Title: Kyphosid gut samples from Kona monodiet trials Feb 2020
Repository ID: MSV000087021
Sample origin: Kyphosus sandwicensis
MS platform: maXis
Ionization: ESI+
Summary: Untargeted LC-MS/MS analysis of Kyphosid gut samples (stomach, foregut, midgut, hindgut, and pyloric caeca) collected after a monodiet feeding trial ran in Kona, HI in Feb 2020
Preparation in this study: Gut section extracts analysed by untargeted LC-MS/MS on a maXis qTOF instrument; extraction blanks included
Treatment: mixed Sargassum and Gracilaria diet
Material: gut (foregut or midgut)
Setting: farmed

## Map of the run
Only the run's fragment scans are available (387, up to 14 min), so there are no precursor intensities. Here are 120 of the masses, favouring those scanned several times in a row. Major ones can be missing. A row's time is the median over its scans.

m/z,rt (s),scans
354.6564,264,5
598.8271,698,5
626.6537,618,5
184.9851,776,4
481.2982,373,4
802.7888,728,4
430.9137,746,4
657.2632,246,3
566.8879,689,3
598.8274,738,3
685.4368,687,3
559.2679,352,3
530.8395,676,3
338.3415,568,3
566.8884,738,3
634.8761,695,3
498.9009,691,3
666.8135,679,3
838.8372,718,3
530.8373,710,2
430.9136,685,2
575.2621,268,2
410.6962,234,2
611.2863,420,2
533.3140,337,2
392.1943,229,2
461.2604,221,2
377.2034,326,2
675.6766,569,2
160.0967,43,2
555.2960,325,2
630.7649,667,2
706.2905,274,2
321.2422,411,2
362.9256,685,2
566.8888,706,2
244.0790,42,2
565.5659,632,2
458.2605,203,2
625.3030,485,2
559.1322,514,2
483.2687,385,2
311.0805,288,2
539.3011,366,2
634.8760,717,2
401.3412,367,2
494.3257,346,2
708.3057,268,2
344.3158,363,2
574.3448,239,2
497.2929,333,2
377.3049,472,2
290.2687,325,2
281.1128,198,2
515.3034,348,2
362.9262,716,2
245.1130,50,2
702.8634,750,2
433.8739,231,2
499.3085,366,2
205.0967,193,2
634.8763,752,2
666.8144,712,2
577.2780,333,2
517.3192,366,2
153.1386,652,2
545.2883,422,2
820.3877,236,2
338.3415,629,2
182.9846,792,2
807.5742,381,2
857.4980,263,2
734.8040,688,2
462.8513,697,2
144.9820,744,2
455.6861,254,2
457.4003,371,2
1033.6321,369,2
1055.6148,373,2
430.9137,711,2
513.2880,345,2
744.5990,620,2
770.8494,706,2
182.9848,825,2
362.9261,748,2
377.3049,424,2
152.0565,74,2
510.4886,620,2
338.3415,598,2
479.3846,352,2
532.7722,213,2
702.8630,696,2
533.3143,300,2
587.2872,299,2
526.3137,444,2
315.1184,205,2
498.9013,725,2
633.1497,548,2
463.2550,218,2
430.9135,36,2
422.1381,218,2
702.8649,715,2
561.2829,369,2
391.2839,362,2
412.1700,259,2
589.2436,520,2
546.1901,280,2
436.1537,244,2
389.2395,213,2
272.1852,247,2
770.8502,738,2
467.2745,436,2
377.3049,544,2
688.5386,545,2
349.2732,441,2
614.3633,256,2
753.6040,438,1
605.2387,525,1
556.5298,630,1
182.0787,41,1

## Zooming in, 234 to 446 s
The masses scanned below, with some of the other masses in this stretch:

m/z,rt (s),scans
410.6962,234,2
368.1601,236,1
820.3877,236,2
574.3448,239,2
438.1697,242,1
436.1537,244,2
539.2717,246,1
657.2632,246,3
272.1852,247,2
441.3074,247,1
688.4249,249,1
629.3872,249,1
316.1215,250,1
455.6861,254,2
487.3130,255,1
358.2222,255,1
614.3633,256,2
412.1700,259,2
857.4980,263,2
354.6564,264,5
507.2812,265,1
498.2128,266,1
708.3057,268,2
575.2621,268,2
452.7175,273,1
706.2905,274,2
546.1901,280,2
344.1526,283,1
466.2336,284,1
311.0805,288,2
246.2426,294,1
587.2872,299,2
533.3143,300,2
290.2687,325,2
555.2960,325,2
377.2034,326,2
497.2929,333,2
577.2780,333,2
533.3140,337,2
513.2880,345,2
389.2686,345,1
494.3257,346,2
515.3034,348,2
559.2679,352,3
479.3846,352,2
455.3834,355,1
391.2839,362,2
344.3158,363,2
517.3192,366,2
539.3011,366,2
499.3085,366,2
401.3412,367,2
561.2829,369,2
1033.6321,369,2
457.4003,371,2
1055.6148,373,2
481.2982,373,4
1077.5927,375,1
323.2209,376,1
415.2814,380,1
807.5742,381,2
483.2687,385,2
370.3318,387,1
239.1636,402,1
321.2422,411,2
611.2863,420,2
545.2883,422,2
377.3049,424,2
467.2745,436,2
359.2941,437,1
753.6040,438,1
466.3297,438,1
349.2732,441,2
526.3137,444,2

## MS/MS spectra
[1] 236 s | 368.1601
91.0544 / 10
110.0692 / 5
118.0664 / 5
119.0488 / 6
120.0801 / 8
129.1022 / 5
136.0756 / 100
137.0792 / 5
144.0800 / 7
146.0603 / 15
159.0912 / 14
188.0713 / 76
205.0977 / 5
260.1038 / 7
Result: Likely YW dipeptide, NC(Cc1ccc(O)cc1)C(=O)NC(Cc1c[nH]c2ccccc12)C(=O)O or a close isomer (C20H21N3O4, [M+H]+).
Peak assignments: 91.0544 = C7H7+ | 119.0488 = C8H7O+ | 120.0801 = C8H10N+ | 129.1022 = C6H13N2O+ | 136.0756 = C8H10NO+ | 144.0800 = C10H10N+ | 146.0603 = C9H8NO+ | 159.0912 = C10H11N2+ | 188.0713 = C11H10NO2+ | 205.0977 = C11H13N2O2+ | 260.1038 = C13H14N3O3+

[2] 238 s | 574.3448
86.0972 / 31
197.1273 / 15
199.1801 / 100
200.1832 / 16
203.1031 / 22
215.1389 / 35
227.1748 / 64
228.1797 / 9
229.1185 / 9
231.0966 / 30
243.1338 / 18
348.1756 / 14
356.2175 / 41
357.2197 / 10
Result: Likely formula C26H47N5O9 ([M+H]+, ion C26H48N5O9+).
Peak assignments: 86.0972 = C5H12N+ | 197.1273 = C8H15N5O+• | 199.1801 = C11H23N2O+ | 203.1031 = C8H15N2O4+ | 215.1389 = C10H19N2O3+ | 227.1748 = C12H23N2O2+ | 229.1185 = C10H17N2O4+ | 231.0966 = C9H15N2O5+ | 243.1338 = C11H19N2O4+ | 348.1756 = C14H26N3O7+ | 356.2175 = C17H30N3O5+

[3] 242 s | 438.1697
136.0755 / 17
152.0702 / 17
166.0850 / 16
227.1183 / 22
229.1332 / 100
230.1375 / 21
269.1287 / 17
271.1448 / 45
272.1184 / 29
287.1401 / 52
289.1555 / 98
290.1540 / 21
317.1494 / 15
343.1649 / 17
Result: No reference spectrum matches. No confident formula. Fragments with one fitting formula: 152.0702 C8H10NO2+, 136.0755 C8H10NO+. Often a marker: 136.0755 (tyrosine immonium); isomers are possible.

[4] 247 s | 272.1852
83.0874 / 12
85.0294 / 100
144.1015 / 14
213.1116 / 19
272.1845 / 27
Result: Level 3: CAR 7:1 | C14H25NO4 | [M+H]+.
Peak assignments: 144.1015 = C7H14NO2+ | 213.1116 = C11H17O4+ | 272.1845 = precursor

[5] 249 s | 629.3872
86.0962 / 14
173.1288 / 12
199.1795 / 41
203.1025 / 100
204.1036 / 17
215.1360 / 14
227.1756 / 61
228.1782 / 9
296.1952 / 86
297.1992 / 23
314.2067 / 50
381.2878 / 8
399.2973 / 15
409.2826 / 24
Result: Likely formula C29H52N6O9 ([M+H]+, ion C29H53N6O9+).
Peak assignments: 86.0962 = C5H12N+ | 173.1288 = C8H17N2O2+ | 203.1025 = C8H15N2O4+ | 227.1756 = C12H23N2O2+ | 296.1952 = C13H24N6O2+• | 314.2067 = C15H28N3O4+ | 399.2973 = C20H39N4O4+ | 409.2826 = C23H39NO5+•
Structure candidates for C29H52N6O9 [M+H]+, most likely first: CCC(C)C(NC(=O)C(N)CO)C(=O)NC(C(=O)NC(C(=O)NC(CO)C(=O)N1CCCC1C(=O)O)C(C)CC)C(C)CC (in silico) (0.09) | CCC(C)C(NC(=O)C(CO)NC(=O)C(CC(C)C)NC(=O)C(N)CC(C)C)C(=O)N1CCCC1C(=O)NC(CO)C(=O)O (in silico) (0.04) | something else (0.87)

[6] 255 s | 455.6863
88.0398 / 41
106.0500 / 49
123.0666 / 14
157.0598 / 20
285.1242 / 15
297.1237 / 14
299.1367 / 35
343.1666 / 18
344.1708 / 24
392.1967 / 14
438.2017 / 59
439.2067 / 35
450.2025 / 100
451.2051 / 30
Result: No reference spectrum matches. No confident formula. Fragments with one fitting formula: 123.0666 C5H7N4+, 106.0500 C3H8NO3+.

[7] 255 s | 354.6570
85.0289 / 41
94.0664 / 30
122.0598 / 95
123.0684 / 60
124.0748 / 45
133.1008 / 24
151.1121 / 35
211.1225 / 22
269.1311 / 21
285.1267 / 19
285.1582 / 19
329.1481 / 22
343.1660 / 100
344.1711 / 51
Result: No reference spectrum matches. No confident formula. Fragments with one fitting formula: 151.1121 C10H15O+, 133.1008 C10H13+, 122.0598 C7H8NO+.

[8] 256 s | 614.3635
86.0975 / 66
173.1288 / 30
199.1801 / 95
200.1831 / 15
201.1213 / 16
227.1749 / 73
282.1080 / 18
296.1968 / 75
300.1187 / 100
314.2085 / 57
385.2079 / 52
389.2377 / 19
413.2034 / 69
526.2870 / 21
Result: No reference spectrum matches. No confident formula. Fragments with one fitting formula: 173.1288 C8H17N2O2+.

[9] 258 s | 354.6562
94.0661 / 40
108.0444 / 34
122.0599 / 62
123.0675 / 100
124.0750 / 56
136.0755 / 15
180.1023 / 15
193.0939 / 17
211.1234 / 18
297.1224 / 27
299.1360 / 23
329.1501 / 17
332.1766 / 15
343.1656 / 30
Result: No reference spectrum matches. No confident formula. Fragments with one fitting formula: 136.0755 C8H10NO+, 122.0599 C7H8NO+, 108.0444 C6H6NO+. Often a marker: 136.0755 (tyrosine immonium); isomers are possible.

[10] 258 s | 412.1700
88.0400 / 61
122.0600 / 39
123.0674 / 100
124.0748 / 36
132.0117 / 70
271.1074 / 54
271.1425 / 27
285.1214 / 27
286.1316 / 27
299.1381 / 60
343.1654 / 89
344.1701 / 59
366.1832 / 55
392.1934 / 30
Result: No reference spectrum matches. No confident formula. Fragments with one fitting formula: 122.0600 C7H8NO+.

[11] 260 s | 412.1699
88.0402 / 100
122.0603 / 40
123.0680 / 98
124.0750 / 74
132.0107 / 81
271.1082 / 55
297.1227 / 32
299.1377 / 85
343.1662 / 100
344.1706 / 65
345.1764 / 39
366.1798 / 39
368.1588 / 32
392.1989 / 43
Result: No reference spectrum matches. No confident formula. Fragments with one fitting formula: 122.0603 C7H8NO+.

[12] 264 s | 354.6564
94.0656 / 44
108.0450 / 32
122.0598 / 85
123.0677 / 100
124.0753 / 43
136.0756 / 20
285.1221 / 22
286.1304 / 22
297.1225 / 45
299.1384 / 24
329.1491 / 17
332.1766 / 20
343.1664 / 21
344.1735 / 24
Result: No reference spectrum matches. No confident formula. Fragments with one fitting formula: 136.0756 C8H10NO+, 124.0753 C7H10NO+, 122.0598 C7H8NO+. Often a marker: 136.0756 (tyrosine immonium); isomers are possible.

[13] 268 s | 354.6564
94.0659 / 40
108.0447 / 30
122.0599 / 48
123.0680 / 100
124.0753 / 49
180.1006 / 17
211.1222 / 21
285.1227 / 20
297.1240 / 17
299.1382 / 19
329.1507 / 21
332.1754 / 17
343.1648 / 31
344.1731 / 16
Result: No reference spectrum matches. No confident formula. Fragments with one fitting formula: 124.0753 C7H10NO+, 122.0599 C7H8NO+, 108.0447 C6H6NO+.

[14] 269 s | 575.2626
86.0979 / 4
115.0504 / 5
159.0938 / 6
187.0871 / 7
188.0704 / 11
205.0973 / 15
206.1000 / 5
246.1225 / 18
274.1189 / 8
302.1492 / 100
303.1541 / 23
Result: Ion formula C30H35N6O6+; adduct and structure open. Likely class: Polypeptides.
Peak assignments: 115.0504 = C4H7N2O2+ | 187.0871 = C11H11N2O+ | 188.0704 = C11H10NO2+ | 205.0973 = C11H13N2O2+ | 246.1225 = C11H14N6O+• | 274.1189 = C14H16N3O3+ | 302.1492 = C16H20N3O3+

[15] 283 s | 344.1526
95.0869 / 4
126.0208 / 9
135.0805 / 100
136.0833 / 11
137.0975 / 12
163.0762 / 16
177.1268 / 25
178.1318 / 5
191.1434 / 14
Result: Best ion formula, uncertain: C16H26NO5S+.
Peak assignments: 135.0805 = C9H11O+ | 163.0762 = C10H11O2+ | 177.1268 = C12H17O+ | 191.1434 = C13H19O+

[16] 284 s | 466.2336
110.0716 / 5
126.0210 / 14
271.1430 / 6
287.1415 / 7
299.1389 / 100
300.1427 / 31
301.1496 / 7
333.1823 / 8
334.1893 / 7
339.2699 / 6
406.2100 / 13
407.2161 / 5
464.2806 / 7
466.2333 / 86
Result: Best ion formula, uncertain: C26H32N3O5+.
Peak assignments: 110.0716 = C5H8N3+ | 299.1389 = C17H19N2O3+ | 466.2333 = precursor

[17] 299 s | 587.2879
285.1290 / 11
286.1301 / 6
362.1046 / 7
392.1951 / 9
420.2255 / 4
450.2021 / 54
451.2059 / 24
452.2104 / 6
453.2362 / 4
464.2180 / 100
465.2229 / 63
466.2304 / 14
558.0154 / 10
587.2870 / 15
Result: Likely formula C33H38N4O6 ([M+H]+, ion C33H39N4O6+). Likely class: Tetrapyrroles and derivatives.
Peak assignments: 450.2021 = C25H28N3O5+ | 464.2180 = C26H30N3O5+ | 587.2870 = precursor

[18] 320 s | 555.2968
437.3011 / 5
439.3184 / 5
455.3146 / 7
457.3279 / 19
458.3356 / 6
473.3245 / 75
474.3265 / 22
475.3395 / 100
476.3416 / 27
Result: C27H48O8S, [M+Na]+: CC(CCCC(C)(O)COS(=O)(=O)O)C1CCC2C3C(O)CC4CC(O)CCC4(C)C3CC(O)C12C or an isomer (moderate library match).
Peak assignments: 457.3279 = C27H46NaO4+ | 473.3245 = C27H46NaO5+ | 475.3395 = C27H48NaO5+

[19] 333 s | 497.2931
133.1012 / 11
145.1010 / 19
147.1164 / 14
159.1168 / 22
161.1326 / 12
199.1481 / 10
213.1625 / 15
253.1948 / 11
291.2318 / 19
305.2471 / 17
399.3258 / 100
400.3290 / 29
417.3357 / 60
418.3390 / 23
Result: Putatively CARP toxin (C27H48O8S, [M+H-2H2O]+): CC(CCCC(CO)COS(=O)(=O)O)C1CCC2C3C(O)CC4CC(O)CCC4(C)C3CC(O)C12C.
Peak assignments: 133.1012 = C10H13+ | 145.1010 = C11H13+ | 147.1164 = C11H15+ | 159.1168 = C12H15+ | 161.1326 = C12H17+ | 199.1481 = C15H19+ | 253.1948 = C19H25+ | 291.2318 = C19H31O2+ | 305.2471 = C20H33O2+ | 399.3258 = C27H43O2+ | 417.3357 = C27H45O3+

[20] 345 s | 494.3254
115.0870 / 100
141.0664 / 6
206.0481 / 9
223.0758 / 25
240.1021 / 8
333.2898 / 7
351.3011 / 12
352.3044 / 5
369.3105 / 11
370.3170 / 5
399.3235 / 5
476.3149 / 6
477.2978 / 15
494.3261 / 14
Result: Likely formula C23H47N3O6S ([M+H]+, ion C23H48N3O6S+). Likely class: Carboxylic acids and derivatives.
Peak assignments: 115.0870 = C5H11N2O+ | 141.0664 = C6H9N2O2+ | 206.0481 = C7H12NO4S+ | 223.0758 = C15H11O2+ | 333.2898 = C21H37N2O+ | 351.3011 = C21H39N2O2+ | 369.3105 = C21H41N2O3+ | 476.3149 = C23H46N3O5S+ | 477.2978 = C23H45N2O6S+ | 494.3261 = precursor
Structure candidates for C23H47N3O6S [M+H]+, most likely first: CCCCCCCCCCCCCC(O)CC(=O)NC(CCCN)C(=O)NCCS(=O)(=O)O (in silico) (0.21) | something else (0.79)

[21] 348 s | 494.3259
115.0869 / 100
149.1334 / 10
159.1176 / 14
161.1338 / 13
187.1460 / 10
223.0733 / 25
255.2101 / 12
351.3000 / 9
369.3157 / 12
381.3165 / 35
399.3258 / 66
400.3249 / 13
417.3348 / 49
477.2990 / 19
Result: Likely formula C23H47N3O6S ([M+H]+, ion C23H48N3O6S+). Likely class: Carboxylic acids and derivatives. A better scan would help confirm this.
Peak assignments: 115.0869 = C5H11N2O+ | 149.1334 = C11H17+ | 159.1176 = C12H15+ | 255.2101 = C19H27+ | 351.3000 = C21H39N2O2+ | 477.2990 = C23H45N2O6S+
Structure candidates for C23H47N3O6S [M+H]+, most likely first: CCCCCCCCCCCCCC(O)CC(=O)NC(CCCN)C(=O)NCCS(=O)(=O)O (in silico) (0.19) | something else (0.81)

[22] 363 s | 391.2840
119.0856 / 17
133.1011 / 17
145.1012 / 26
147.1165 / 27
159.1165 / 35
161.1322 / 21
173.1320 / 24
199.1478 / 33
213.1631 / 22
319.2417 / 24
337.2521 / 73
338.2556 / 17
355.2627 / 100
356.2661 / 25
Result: Likely formula C24H38O4 ([M+H]+, ion C24H39O4+). Likely class: Steroids and steroid derivatives.
Peak assignments: 119.0856 = C9H11+ | 133.1011 = C10H13+ | 145.1012 = C11H13+ | 147.1165 = C11H15+ | 159.1165 = C12H15+ | 161.1322 = C12H17+ | 173.1320 = C13H17+ | 199.1478 = C15H19+ | 213.1631 = C16H21+ | 319.2417 = C24H31+ | 337.2521 = C24H33O+ | 355.2627 = C24H35O2+
Structure candidates for C24H38O4 [M+H]+, most likely first: 3beta,6beta-Dihydroxychol-4-en-24-oic Acid, CC(CCC(=O)O)C1CCC2C3CC(O)C4=CC(O)CCC4(C)C3CCC12C (0.06) | 3beta,7beta-Dihydroxychol-5-en-24-oic Acid, CC(CCC(=O)O)C1CCC2C3C(O)C=C4CC(O)CCC4(C)C3CCC12C (0.06) | something else (0.88)

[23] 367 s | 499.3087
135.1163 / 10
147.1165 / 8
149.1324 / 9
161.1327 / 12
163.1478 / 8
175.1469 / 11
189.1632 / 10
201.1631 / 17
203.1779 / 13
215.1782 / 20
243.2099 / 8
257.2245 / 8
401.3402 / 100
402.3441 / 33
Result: Ion formula C27H47O6S+; adduct and structure open.
Peak assignments: 135.1163 = C10H15+ | 147.1165 = C11H15+ | 149.1324 = C11H17+ | 161.1327 = C12H17+ | 163.1478 = C12H19+ | 189.1632 = C14H21+ | 201.1631 = C15H21+ | 243.2099 = C18H27+ | 401.3402 = C27H45O2+

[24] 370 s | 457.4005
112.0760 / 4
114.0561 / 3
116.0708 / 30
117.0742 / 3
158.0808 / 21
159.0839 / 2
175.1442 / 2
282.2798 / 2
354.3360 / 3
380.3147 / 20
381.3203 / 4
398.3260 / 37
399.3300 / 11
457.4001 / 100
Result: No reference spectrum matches. Ranked ion formulas (unconfirmed): C26H53N2O4+ 0.30. Fragments with one fitting formula: 158.0808 C7H12NO3+, 116.0708 C5H10NO2+, 112.0760 C6H10NO+.

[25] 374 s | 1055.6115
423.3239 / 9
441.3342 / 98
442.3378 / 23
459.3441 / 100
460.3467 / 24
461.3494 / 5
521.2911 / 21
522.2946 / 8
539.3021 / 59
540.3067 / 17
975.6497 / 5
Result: Best ion formula, uncertain: C54H96NaO14S2+.
Peak assignments: 423.3239 = C27H44NaO2+ | 441.3342 = C27H46NaO3+ | 459.3441 = C27H48NaO4+

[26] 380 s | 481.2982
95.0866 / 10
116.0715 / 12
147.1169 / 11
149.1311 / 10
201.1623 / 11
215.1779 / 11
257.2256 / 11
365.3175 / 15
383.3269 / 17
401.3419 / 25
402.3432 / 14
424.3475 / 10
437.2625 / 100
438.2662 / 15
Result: Best ion formula, uncertain: C27H45O5S+. A better scan would help confirm this. Much of the strong signal is not assigned to this ion.

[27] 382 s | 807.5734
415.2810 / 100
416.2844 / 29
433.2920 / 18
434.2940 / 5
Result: Ion formula C48H80NaO8+; adduct and structure open.
Peak assignments: 415.2810 = C24H40NaO4+ | 433.2920 = C24H42NaO5+

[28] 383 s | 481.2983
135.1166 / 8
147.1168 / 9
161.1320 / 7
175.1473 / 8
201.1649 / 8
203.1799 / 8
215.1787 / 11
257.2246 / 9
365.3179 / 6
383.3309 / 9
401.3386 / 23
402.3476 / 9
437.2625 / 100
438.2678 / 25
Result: Best ion formula, uncertain: C27H45O5S+. A better scan would help confirm this. Much of the strong signal is not assigned to this ion.

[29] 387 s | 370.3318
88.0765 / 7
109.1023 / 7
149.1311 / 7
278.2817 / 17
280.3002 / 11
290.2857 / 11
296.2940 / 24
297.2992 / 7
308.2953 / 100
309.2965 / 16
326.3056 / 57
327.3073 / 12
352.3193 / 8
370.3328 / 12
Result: Best ion formula, uncertain: C22H44NO3+.
Peak assignments: 88.0765 = C4H10NO+ | 280.3002 = C19H38N+ | 296.2940 = C19H38NO+ | 308.2953 = C20H38NO+ | 326.3056 = C20H40NO2+ | 370.3328 = precursor

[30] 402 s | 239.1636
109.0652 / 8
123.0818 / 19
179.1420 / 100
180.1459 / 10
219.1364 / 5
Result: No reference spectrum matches. No confident formula. Mass differences fit C2H4O2 to 179.1420. Fragments with one fitting formula: 109.0652 C7H9O+.

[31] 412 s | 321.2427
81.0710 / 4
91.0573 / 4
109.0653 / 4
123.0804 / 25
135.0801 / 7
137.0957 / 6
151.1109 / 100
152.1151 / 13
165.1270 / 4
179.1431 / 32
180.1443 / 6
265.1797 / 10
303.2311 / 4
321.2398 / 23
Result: Likely formula C20H32O3 ([M+H]+, ion C20H33O3+).
Peak assignments: 109.0653 = C7H9O+ | 123.0804 = C8H11O+ | 135.0801 = C9H11O+ | 137.0957 = C9H13O+ | 151.1109 = C10H15O+ | 165.1270 = C11H17O+ | 179.1431 = C12H19O+ | 265.1797 = C16H25O3+ | 303.2311 = C20H31O2+ | 321.2398 = precursor
Structure candidates for C20H32O3 [M+H]+, most likely first: 11-(3,4-dimethyl-5-propylfuran-2-yl)undec-10-enoic acid, CCCc1oc(C=CCCCCCCCCC(=O)O)c(C)c1C (0.58) | something else (0.42)

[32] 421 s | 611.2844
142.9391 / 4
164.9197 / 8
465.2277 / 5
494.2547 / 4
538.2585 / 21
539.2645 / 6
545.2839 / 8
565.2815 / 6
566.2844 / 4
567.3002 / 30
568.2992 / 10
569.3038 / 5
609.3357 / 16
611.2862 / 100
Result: Best ion formula, uncertain: C35H39N4O6+. A better scan would help confirm this.

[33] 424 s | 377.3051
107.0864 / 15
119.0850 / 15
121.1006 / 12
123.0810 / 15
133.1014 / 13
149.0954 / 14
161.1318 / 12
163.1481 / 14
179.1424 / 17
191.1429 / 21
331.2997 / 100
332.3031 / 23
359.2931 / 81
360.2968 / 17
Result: Likely formula C24H40O3 ([M+H]+, ion C24H41O3+).
Peak assignments: 107.0864 = C8H11+ | 119.0850 = C9H11+ | 121.1006 = C9H13+ | 123.0810 = C8H11O+ | 133.1014 = C10H13+ | 149.0954 = C10H13O+ | 161.1318 = C12H17+ | 163.1481 = C12H19+ | 179.1424 = C12H19O+ | 191.1429 = C13H19O+ | 331.2997 = C23H39O+
Structure candidates for C24H40O3 [M+H]+, most likely first: CCCCCc1oc(C=CCCCCCCCCCCC(=O)O)c(C)c1C (in silico) (0.12) | something else (0.88)

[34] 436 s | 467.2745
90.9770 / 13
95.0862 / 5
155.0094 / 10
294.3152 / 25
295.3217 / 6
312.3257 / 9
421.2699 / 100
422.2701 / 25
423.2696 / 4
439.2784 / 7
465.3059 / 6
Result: Best ion formula, uncertain: C22H44O8P+. A better scan would help confirm this.

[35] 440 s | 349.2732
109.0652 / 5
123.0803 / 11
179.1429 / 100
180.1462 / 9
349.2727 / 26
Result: Ion formula C22H37O3+; adduct and structure open.
Peak assignments: 109.0652 = C7H9O+ | 123.0803 = C8H11O+ | 179.1429 = C12H19O+ | 349.2727 = precursor

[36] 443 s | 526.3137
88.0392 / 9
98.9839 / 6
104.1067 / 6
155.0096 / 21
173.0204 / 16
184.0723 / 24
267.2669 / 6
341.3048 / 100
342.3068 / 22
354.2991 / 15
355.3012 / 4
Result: Tentatively the lipid LPS 18:0 (C24H48NO9P, [M+H]+).
Peak assignments: 88.0392 = C3H6NO2+ | 98.9839 = H4O4P+ | 104.1067 = C5H14NO+ | 155.0096 = C3H8O5P+ | 173.0204 = C3H10O6P+ | 184.0723 = C5H15NO4P+ | 341.3048 = C21H41O3+ | 354.2991 = C21H40NO3+

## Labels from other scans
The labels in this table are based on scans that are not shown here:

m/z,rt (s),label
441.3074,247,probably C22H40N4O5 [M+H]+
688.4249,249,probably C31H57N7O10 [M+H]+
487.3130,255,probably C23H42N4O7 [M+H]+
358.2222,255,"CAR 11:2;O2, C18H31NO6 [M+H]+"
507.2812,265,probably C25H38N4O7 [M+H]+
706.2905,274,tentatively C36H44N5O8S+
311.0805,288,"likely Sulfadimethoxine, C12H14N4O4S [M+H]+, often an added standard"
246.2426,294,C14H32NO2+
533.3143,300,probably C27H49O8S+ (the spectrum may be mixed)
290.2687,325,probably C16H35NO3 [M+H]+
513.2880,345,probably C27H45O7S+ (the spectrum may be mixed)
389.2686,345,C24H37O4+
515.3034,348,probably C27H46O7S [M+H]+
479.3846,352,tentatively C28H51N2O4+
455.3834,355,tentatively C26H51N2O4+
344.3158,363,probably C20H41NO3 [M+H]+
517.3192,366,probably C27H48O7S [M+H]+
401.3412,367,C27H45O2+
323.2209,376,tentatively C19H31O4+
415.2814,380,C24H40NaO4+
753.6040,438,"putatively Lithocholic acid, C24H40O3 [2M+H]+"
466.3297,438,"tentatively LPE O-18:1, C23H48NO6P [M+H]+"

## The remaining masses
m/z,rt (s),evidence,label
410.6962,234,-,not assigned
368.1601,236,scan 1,"likely YW dipeptide or an isomer, C20H21N3O4 [M+H]+"
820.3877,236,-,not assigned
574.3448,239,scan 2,probably C26H47N5O9 [M+H]+
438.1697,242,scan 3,not assigned
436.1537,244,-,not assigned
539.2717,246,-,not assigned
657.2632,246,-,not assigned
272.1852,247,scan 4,"CAR 7:1, C14H25NO4 [M+H]+"
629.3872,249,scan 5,probably C29H52N6O9 [M+H]+
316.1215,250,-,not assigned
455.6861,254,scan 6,not assigned
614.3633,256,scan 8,not assigned
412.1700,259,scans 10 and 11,not assigned
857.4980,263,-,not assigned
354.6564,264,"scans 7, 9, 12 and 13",not assigned
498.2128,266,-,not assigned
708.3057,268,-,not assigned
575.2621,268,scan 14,C30H35N6O6+
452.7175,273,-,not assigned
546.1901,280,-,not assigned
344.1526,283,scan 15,tentatively C16H26NO5S+
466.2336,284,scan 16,tentatively C26H32N3O5+
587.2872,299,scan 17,probably C33H38N4O6 [M+H]+
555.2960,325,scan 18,"tentatively CC(CCCC(C)(O)COS(=O)(=O)O)C1CCC2C3C(O)CC4CC(O)CCC4(C)C3CC(O)C12C or an isomer, C27H48O8S [M+Na]+"
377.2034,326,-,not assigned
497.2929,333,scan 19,"putatively CARP toxin, C27H48O8S [M+H-2H2O]+"
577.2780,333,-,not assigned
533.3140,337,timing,probably [M+H]+ of the molecule that gives 497.2929 (putatively CARP toxin)
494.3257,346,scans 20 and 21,probably C23H47N3O6S [M+H]+
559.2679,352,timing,probably [M+2Na-H]+ of the molecule that gives 515.3034 (C27H46O7S)
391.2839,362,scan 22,probably C24H38O4 [M+H]+
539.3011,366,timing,probably [M+Na]+ of the molecule that gives 517.3192 (C27H48O7S)
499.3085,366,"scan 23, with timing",probably [M+H-H2O]+ of the molecule that gives 517.3192 (C27H48O7S)
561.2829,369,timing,probably [M+2Na-H]+ of the molecule that gives 517.3192 (C27H48O7S)
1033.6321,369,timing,probably [2M+H]+ of the molecule that gives 517.3192 (C27H48O7S)
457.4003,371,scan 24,not assigned
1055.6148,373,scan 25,tentatively C54H96NaO14S2+
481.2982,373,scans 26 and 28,tentatively C27H45O5S+ (the spectrum may be mixed)
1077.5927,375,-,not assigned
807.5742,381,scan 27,C48H80NaO8+
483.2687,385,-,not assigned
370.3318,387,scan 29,tentatively C22H44NO3+
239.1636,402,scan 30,not assigned
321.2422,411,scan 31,probably C20H32O3 [M+H]+
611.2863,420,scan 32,tentatively C35H39N4O6+
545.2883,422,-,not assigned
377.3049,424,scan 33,probably C24H40O3 [M+H]+
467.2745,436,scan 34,tentatively C22H44O8P+
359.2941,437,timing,probably [M+H-H2O]+ of the molecule that gives 753.6040 (putatively Lithocholic acid)
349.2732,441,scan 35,C22H37O3+
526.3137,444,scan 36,"tentatively LPS 18:0, C24H48NO9P [M+H]+"

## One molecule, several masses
- At 333 s, 2 masses probably come from one molecule, putatively CARP toxin (C27H48O8S): 497.2929 [M+H-2H2O]+ and 533.3140 [M+H]+.
- At 348 s, 2 masses probably come from one molecule, C27H46O7S: 515.3034 [M+H]+ and 559.2679 [M+2Na-H]+.
- At 366 s, 5 masses probably come from one molecule, C27H48O7S: 517.3192 [M+H]+, 539.3011 [M+Na]+, 499.3085 [M+H-H2O]+, 561.2829 [M+2Na-H]+ and 1033.6321 [2M+H]+.
- At 438 s, 2 masses probably come from one molecule, putatively Lithocholic acid (C24H40O3): 753.6040 [2M+H]+ and 359.2941 [M+H-H2O]+.